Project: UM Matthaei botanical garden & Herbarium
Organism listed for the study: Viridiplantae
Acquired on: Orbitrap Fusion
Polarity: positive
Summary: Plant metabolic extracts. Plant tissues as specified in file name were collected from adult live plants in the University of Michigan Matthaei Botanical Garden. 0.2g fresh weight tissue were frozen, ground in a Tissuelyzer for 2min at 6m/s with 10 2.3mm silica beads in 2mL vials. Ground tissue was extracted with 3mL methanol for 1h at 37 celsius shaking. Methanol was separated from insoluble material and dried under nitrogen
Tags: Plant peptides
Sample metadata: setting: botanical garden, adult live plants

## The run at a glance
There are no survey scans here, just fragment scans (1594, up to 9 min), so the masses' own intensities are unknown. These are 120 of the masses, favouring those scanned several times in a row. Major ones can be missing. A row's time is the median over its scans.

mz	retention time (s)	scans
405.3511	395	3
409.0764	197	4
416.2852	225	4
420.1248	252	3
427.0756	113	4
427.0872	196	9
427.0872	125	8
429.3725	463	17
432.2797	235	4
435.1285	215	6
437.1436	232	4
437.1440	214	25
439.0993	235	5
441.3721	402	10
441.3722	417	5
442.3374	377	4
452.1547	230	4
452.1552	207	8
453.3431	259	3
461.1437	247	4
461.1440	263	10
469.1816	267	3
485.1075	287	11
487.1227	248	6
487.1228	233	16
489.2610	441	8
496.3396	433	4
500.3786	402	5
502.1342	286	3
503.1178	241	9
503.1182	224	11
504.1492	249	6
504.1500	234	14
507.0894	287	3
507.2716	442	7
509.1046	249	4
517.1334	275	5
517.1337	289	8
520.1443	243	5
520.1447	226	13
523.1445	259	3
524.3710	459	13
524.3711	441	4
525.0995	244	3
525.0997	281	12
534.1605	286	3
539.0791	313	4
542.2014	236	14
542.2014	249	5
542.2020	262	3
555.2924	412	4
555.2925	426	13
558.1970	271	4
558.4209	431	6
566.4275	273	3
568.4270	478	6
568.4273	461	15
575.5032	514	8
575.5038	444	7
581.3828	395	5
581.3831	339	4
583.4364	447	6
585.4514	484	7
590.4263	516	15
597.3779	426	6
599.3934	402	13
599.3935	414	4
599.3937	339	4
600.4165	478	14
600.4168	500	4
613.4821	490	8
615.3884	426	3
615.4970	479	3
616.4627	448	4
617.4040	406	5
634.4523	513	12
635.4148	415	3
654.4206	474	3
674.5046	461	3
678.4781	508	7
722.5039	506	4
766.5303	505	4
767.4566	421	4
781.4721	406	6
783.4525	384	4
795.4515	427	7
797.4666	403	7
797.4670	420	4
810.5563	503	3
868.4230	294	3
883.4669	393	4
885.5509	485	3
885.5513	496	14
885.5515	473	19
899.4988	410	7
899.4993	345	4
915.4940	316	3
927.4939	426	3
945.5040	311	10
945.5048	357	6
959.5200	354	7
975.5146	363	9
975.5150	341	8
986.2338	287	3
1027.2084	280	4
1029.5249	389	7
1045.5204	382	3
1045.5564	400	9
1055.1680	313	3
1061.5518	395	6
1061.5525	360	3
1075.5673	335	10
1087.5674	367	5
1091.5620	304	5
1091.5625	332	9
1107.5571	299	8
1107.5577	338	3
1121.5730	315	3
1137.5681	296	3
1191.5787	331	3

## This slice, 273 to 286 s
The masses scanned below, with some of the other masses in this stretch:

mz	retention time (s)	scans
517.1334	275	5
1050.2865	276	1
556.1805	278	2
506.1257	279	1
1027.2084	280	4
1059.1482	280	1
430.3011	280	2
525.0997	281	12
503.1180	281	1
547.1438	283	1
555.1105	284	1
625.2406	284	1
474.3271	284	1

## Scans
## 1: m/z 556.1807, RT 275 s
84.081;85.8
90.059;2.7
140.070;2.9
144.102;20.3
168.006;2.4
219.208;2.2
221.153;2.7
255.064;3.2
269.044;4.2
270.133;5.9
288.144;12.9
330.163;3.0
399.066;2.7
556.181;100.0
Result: Ion formula probably C28H30NO11+. Another ion of the same compound would help confirm this. Estimated probability 0.57.
Peak formulas, by exact mass:
- 556.181 C28H30NO11+ precursor
- 288.144 C13H22NO6+
- 270.133 C13H20NO5+
- 269.044 C15H9O5+
- 144.102 C7H14NO2+
- 84.081 C5H10N+

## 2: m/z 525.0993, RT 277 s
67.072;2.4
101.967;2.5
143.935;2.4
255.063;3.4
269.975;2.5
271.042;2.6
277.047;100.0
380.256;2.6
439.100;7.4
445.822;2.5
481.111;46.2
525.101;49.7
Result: [M+Na]+ of C24H22O12; probably Malonyldaidzin, O=C(O)CC(=O)OCC1OC(Oc2ccc3c(=O)c(-c4ccc(O)cc4)coc3c2)C(O)C(O)C1O or a near isomer. Estimated probability 0.83.
Peak formulas, by exact mass:
- 525.101 C24H22NaO12+ precursor
- 481.111 C23H22NaO10+ (CO2 lost)
- 439.100 C21H20NaO9+ (C3H2O3 lost)
- 277.047 C15H10NaO4+
Chance of each structure for C24H22O12 [M+Na]+:
- Malonyldaidzin, O=C(O)CC(=O)OCC1OC(Oc2ccc3c(=O)c(-c4ccc(O)cc4)coc3c2)C(O)C(O)C1O: 0.27
- O=C(O)CC(=O)OCC1OC(Oc2cc(O)c3c(=O)cc(-c4ccccc4)oc3c2)C(O)C(O)C1O: 0.14
- O=C(O)CC(=O)OCC1OC(Oc2cc(O)c3c(=O)c(-c4ccccc4)coc3c2)C(O)C(O)C1O: 0.05
- O=C(O)CC(=O)OCC1OC(Oc2cccc3c(=O)c(-c4ccc(O)cc4)coc23)C(O)C(O)C1O: 0.04
- something else: 0.50

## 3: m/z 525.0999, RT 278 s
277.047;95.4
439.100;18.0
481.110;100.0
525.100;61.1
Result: [M+Na]+ of C24H22O12; probably Malonyldaidzin, O=C(O)CC(=O)OCC1OC(Oc2ccc3c(=O)c(-c4ccc(O)cc4)coc3c2)C(O)C(O)C1O or a near isomer. Estimated probability 0.83.
Peak formulas, by exact mass:
- 525.100 C24H22NaO12+ precursor
- 481.110 C23H22NaO10+ (CO2 lost)
- 439.100 C21H20NaO9+ (C3H2O3 lost)
- 277.047 C15H10NaO4+
Chance of each structure for C24H22O12 [M+Na]+:
- Malonyldaidzin, O=C(O)CC(=O)OCC1OC(Oc2ccc3c(=O)c(-c4ccc(O)cc4)coc3c2)C(O)C(O)C1O: 0.27
- O=C(O)CC(=O)OCC1OC(Oc2cc(O)c3c(=O)cc(-c4ccccc4)oc3c2)C(O)C(O)C1O: 0.14
- O=C(O)CC(=O)OCC1OC(Oc2cc(O)c3c(=O)c(-c4ccccc4)coc3c2)C(O)C(O)C1O: 0.05
- O=C(O)CC(=O)OCC1OC(Oc2cccc3c(=O)c(-c4ccc(O)cc4)coc23)C(O)C(O)C1O: 0.04
- something else: 0.50

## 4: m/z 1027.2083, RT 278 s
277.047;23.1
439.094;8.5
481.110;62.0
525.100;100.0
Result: Elutes with scan 2, and the two masses fit one molecule, C24H22O12, as [M+Na]+ there and [2M+Na]+ here. The ion is then C48H44NaO24+.

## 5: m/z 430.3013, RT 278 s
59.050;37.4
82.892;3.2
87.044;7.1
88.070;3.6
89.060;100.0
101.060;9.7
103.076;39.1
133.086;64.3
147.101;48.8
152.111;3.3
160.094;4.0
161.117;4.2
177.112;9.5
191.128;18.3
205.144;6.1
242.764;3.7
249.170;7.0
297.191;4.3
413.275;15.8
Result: Ion C19H44NO9+, likely [M+NH4]+ of C19H40O9; structure open. Estimated probability 0.96.
Peak formulas, by exact mass:
- 413.275 C19H41O9+ (NH3 lost)
- 297.191 C13H29O7+
- 205.144 C10H21O4+
- 191.128 C9H19O4+
- 177.112 C8H17O4+
- 147.101 C7H15O3+
- 133.086 C6H13O3+
- 103.076 C5H11O2+
- 101.060 C5H9O2+
- 89.060 C4H9O2+
- 87.044 C4H7O2+
- 59.050 C3H7O+

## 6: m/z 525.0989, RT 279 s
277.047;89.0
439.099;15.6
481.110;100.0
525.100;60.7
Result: [M+Na]+ of C24H22O12; probably Malonyldaidzin, O=C(O)CC(=O)OCC1OC(Oc2ccc3c(=O)c(-c4ccc(O)cc4)coc3c2)C(O)C(O)C1O or a near isomer. Estimated probability 0.83.
Peak formulas, by exact mass:
- 525.100 C24H22NaO12+ precursor
- 481.110 C23H22NaO10+ (CO2 lost)
- 439.099 C21H20NaO9+ (C3H2O3 lost)
- 277.047 C15H10NaO4+
Chance of each structure for C24H22O12 [M+Na]+:
- Malonyldaidzin, O=C(O)CC(=O)OCC1OC(Oc2ccc3c(=O)c(-c4ccc(O)cc4)coc3c2)C(O)C(O)C1O: 0.27
- O=C(O)CC(=O)OCC1OC(Oc2cc(O)c3c(=O)cc(-c4ccccc4)oc3c2)C(O)C(O)C1O: 0.14
- O=C(O)CC(=O)OCC1OC(Oc2cc(O)c3c(=O)c(-c4ccccc4)coc3c2)C(O)C(O)C1O: 0.05
- O=C(O)CC(=O)OCC1OC(Oc2cccc3c(=O)c(-c4ccc(O)cc4)coc23)C(O)C(O)C1O: 0.04
- something else: 0.50

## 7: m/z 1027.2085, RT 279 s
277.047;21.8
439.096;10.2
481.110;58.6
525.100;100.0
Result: Comes out with scan 2, and together they fit one molecule, C24H22O12, as [M+Na]+ there and [2M+Na]+ here. The ion is then C48H44NaO24+.

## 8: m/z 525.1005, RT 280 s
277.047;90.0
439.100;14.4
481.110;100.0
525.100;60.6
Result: [M+Na]+ of C24H22O12; probably Malonyldaidzin, O=C(O)CC(=O)OCC1OC(Oc2ccc3c(=O)c(-c4ccc(O)cc4)coc3c2)C(O)C(O)C1O or a near isomer. Estimated probability 0.83.
Peak formulas, by exact mass:
- 525.100 C24H22NaO12+ precursor
- 481.110 C23H22NaO10+ (CO2 lost)
- 439.100 C21H20NaO9+ (C3H2O3 lost)
- 277.047 C15H10NaO4+
Chance of each structure for C24H22O12 [M+Na]+:
- Malonyldaidzin, O=C(O)CC(=O)OCC1OC(Oc2ccc3c(=O)c(-c4ccc(O)cc4)coc3c2)C(O)C(O)C1O: 0.27
- O=C(O)CC(=O)OCC1OC(Oc2cc(O)c3c(=O)cc(-c4ccccc4)oc3c2)C(O)C(O)C1O: 0.14
- O=C(O)CC(=O)OCC1OC(Oc2cc(O)c3c(=O)c(-c4ccccc4)coc3c2)C(O)C(O)C1O: 0.05
- O=C(O)CC(=O)OCC1OC(Oc2cccc3c(=O)c(-c4ccc(O)cc4)coc23)C(O)C(O)C1O: 0.04
- something else: 0.50

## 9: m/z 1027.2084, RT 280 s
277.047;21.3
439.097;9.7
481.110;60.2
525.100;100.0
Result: Elutes with scan 2, and together they fit one molecule, C24H22O12, as [M+Na]+ there and [2M+Na]+ here. The ion is then C48H44NaO24+.

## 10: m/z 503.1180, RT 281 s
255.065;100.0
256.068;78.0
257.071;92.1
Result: Comes out with scan 2, and the two masses fit one molecule, C24H22O12, as [M+Na]+ there and [M+H]+ here. [M+H]+ of C24H22O12; probably Malonyldaidzin, O=C(O)CC(=O)OCC1OC(Oc2ccc3c(=O)c(-c4ccc(O)cc4)coc3c2)C(O)C(O)C1O or a near isomer. Some main peaks are unassigned, so the spectrum may be mixed.

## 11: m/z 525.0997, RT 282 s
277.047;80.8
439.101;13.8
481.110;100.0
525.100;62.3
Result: [M+Na]+ of C24H22O12; probably Malonyldaidzin, O=C(O)CC(=O)OCC1OC(Oc2ccc3c(=O)c(-c4ccc(O)cc4)coc3c2)C(O)C(O)C1O or a near isomer. Estimated probability 0.83.
Peak formulas, by exact mass:
- 525.100 C24H22NaO12+ precursor
- 481.110 C23H22NaO10+ (CO2 lost)
- 439.101 C21H20NaO9+ (C3H2O3 lost)
- 277.047 C15H10NaO4+
Chance of each structure for C24H22O12 [M+Na]+:
- Malonyldaidzin, O=C(O)CC(=O)OCC1OC(Oc2ccc3c(=O)c(-c4ccc(O)cc4)coc3c2)C(O)C(O)C1O: 0.27
- O=C(O)CC(=O)OCC1OC(Oc2cc(O)c3c(=O)cc(-c4ccccc4)oc3c2)C(O)C(O)C1O: 0.14
- O=C(O)CC(=O)OCC1OC(Oc2cc(O)c3c(=O)c(-c4ccccc4)coc3c2)C(O)C(O)C1O: 0.05
- O=C(O)CC(=O)OCC1OC(Oc2cccc3c(=O)c(-c4ccc(O)cc4)coc23)C(O)C(O)C1O: 0.04
- something else: 0.50

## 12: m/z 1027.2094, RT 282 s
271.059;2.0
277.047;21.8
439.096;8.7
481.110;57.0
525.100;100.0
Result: Appears at about the same time as scan 2, and together they fit one molecule, C24H22O12, as [M+Na]+ there and [2M+Na]+ here. The ion is then C48H44NaO24+.

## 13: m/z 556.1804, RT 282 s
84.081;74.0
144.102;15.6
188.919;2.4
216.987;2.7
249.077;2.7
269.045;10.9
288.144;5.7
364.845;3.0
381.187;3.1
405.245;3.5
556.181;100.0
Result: Low-mass fragments fit 144.102 C7H14NO2+, 84.081 C5H10N+. Possible markers: 84.081 (lysine or pipecolate immonium).

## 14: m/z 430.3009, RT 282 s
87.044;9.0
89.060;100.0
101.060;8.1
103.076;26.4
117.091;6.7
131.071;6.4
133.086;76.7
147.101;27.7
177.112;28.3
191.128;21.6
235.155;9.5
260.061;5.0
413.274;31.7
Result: Ion C19H44NO9+, likely [M+NH4]+ of C19H40O9; structure open. Estimated probability 0.97.
Peak formulas, by exact mass:
- 413.274 C19H41O9+ (NH3 lost)
- 235.155 C11H23O5+
- 191.128 C9H19O4+
- 177.112 C8H17O4+
- 147.101 C7H15O3+
- 133.086 C6H13O3+
- 131.071 C6H11O3+
- 117.091 C6H13O2+
- 103.076 C5H11O2+
- 101.060 C5H9O2+
- 89.060 C4H9O2+
- 87.044 C4H7O2+

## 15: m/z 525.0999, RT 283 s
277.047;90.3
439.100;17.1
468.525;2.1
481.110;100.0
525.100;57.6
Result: [M+Na]+ of C24H22O12; probably Malonyldaidzin, O=C(O)CC(=O)OCC1OC(Oc2ccc3c(=O)c(-c4ccc(O)cc4)coc3c2)C(O)C(O)C1O or a near isomer. Estimated probability 0.83.
Peak formulas, by exact mass:
- 525.100 C24H22NaO12+ precursor
- 481.110 C23H22NaO10+ (CO2 lost)
- 439.100 C21H20NaO9+ (C3H2O3 lost)
- 277.047 C15H10NaO4+
Chance of each structure for C24H22O12 [M+Na]+:
- Malonyldaidzin, O=C(O)CC(=O)OCC1OC(Oc2ccc3c(=O)c(-c4ccc(O)cc4)coc3c2)C(O)C(O)C1O: 0.27
- O=C(O)CC(=O)OCC1OC(Oc2cc(O)c3c(=O)cc(-c4ccccc4)oc3c2)C(O)C(O)C1O: 0.14
- O=C(O)CC(=O)OCC1OC(Oc2cc(O)c3c(=O)c(-c4ccccc4)coc3c2)C(O)C(O)C1O: 0.05
- O=C(O)CC(=O)OCC1OC(Oc2cccc3c(=O)c(-c4ccc(O)cc4)coc23)C(O)C(O)C1O: 0.04
- something else: 0.50

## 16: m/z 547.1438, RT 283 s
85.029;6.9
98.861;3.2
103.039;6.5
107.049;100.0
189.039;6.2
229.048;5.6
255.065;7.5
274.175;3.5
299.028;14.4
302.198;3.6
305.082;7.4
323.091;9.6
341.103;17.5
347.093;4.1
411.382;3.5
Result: Ion formula probably C26H27O13+. Estimated probability 0.70.
Peak formulas, by exact mass:
- 347.093 C21H15O5+
- 341.103 C19H17O6+
- 323.091 C19H15O5+
- 305.082 C19H13O4+
- 255.065 C15H11O4+
- 189.039 C7H9O6+
- 107.049 C7H7O+
- 103.039 C4H7O3+
- 85.029 C4H5O2+

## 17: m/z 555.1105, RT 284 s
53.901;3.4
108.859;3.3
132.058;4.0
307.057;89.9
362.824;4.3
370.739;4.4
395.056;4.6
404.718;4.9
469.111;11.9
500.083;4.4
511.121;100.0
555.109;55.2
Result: [M+Na]+ of C25H24O13; probably Maackiain-3-O-glucosyl-6''-O-malonate, O=C(O)CC(=O)OCC1OC(Oc2ccc3c(c2)OCC2c4cc5c(cc4OC32)OCO5)C(O)C(O)C1O or a near isomer. Estimated probability 0.78. Class: Isoflavonoids.
Peak formulas, by exact mass:
- 555.109 C25H24NaO13+ precursor
- 511.121 C24H24NaO11+ (CO2 lost)
- 469.111 C22H22NaO10+ (C3H2O3 lost)
- 307.057 C16H12NaO5+
Chance of each structure for C25H24O13 [M+Na]+:
- Maackiain-3-O-glucosyl-6''-O-malonate, O=C(O)CC(=O)OCC1OC(Oc2ccc3c(c2)OCC2c4cc5c(cc4OC32)OCO5)C(O)C(O)C1O: 0.25
- COc1ccc(-c2cc(=O)c3c(O)cc(OC4OC(COC(=O)CC(=O)O)C(O)C(O)C4O)cc3o2)cc1: 0.15
- Biochanin A 7-(6-malonylglucoside), COc1ccc(-c2coc3cc(OC4OC(COC(=O)CC(=O)O)C(O)C(O)C4O)cc(O)c3c2=O)cc1: 0.13
- something else: 0.47

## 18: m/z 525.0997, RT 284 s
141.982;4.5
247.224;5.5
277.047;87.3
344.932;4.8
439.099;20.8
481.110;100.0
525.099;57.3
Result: [M+Na]+ of C24H22O12; probably Malonyldaidzin, O=C(O)CC(=O)OCC1OC(Oc2ccc3c(=O)c(-c4ccc(O)cc4)coc3c2)C(O)C(O)C1O or a near isomer. Estimated probability 0.83.
Peak formulas, by exact mass:
- 525.099 C24H22NaO12+ precursor
- 481.110 C23H22NaO10+ (CO2 lost)
- 439.099 C21H20NaO9+ (C3H2O3 lost)
- 277.047 C15H10NaO4+
Chance of each structure for C24H22O12 [M+Na]+:
- Malonyldaidzin, O=C(O)CC(=O)OCC1OC(Oc2ccc3c(=O)c(-c4ccc(O)cc4)coc3c2)C(O)C(O)C1O: 0.27
- O=C(O)CC(=O)OCC1OC(Oc2cc(O)c3c(=O)cc(-c4ccccc4)oc3c2)C(O)C(O)C1O: 0.14
- O=C(O)CC(=O)OCC1OC(Oc2cc(O)c3c(=O)c(-c4ccccc4)coc3c2)C(O)C(O)C1O: 0.05
- O=C(O)CC(=O)OCC1OC(Oc2cccc3c(=O)c(-c4ccc(O)cc4)coc23)C(O)C(O)C1O: 0.04
- something else: 0.50

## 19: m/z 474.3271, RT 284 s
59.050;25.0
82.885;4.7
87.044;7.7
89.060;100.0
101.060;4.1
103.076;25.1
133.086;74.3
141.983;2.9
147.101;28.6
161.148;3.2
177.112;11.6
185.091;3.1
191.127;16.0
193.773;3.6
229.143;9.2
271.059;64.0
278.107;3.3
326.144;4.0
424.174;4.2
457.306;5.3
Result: Ion C21H48NO10+, likely [M+NH4]+ of C21H44O10; structure open. Estimated probability 0.96.
Peak formulas, by exact mass:
- 229.143 C12H21O4+
- 191.127 C9H19O4+
- 177.112 C8H17O4+
- 147.101 C7H15O3+
- 133.086 C6H13O3+
- 103.076 C5H11O2+
- 101.060 C5H9O2+
- 89.060 C4H9O2+
- 87.044 C4H7O2+
- 59.050 C3H7O+
Chance of each structure for C21H44O10 [M+NH4]+:
- CCOCCOCCOCCOCCOCCOCCOCCOCCOCCOC: 0.12
- something else: 0.88

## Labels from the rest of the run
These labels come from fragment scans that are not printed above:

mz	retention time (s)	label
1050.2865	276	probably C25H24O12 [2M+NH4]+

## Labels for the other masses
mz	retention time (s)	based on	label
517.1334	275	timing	probably [M+H]+ of the molecule that gives 1050.2865 (C25H24O12)
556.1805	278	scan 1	tentatively C28H30NO11+
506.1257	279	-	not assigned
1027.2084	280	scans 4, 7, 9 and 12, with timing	probably [2M+Na]+ of the molecule that gives 503.1180 (likely Malonyldaidzin or an isomer)
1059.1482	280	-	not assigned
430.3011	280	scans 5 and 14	probably C19H40O9 [M+NH4]+
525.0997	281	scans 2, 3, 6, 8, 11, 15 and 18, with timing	probably [M+Na]+ of the molecule that gives 503.1180 (likely Malonyldaidzin or an isomer)
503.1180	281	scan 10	likely Malonyldaidzin or an isomer, C24H22O12 [M+H]+ (the spectrum may be mixed)
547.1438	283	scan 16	tentatively C26H27O13+
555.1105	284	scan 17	likely Maackiain-3-O-glucosyl-6''-O-malonate or an isomer, C25H24O13 [M+Na]+
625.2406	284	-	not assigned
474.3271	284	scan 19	probably C21H44O10 [M+NH4]+

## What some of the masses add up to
- At 276 s, 2 masses probably come from one molecule, C25H24O12: 1050.2865 [2M+NH4]+ and 517.1334 [M+H]+.
- At 281 s, 3 masses probably come from one molecule, likely Malonyldaidzin or an isomer (C24H22O12): 503.1180 [M+H]+, 525.0997 [M+Na]+ and 1027.2084 [2M+Na]+.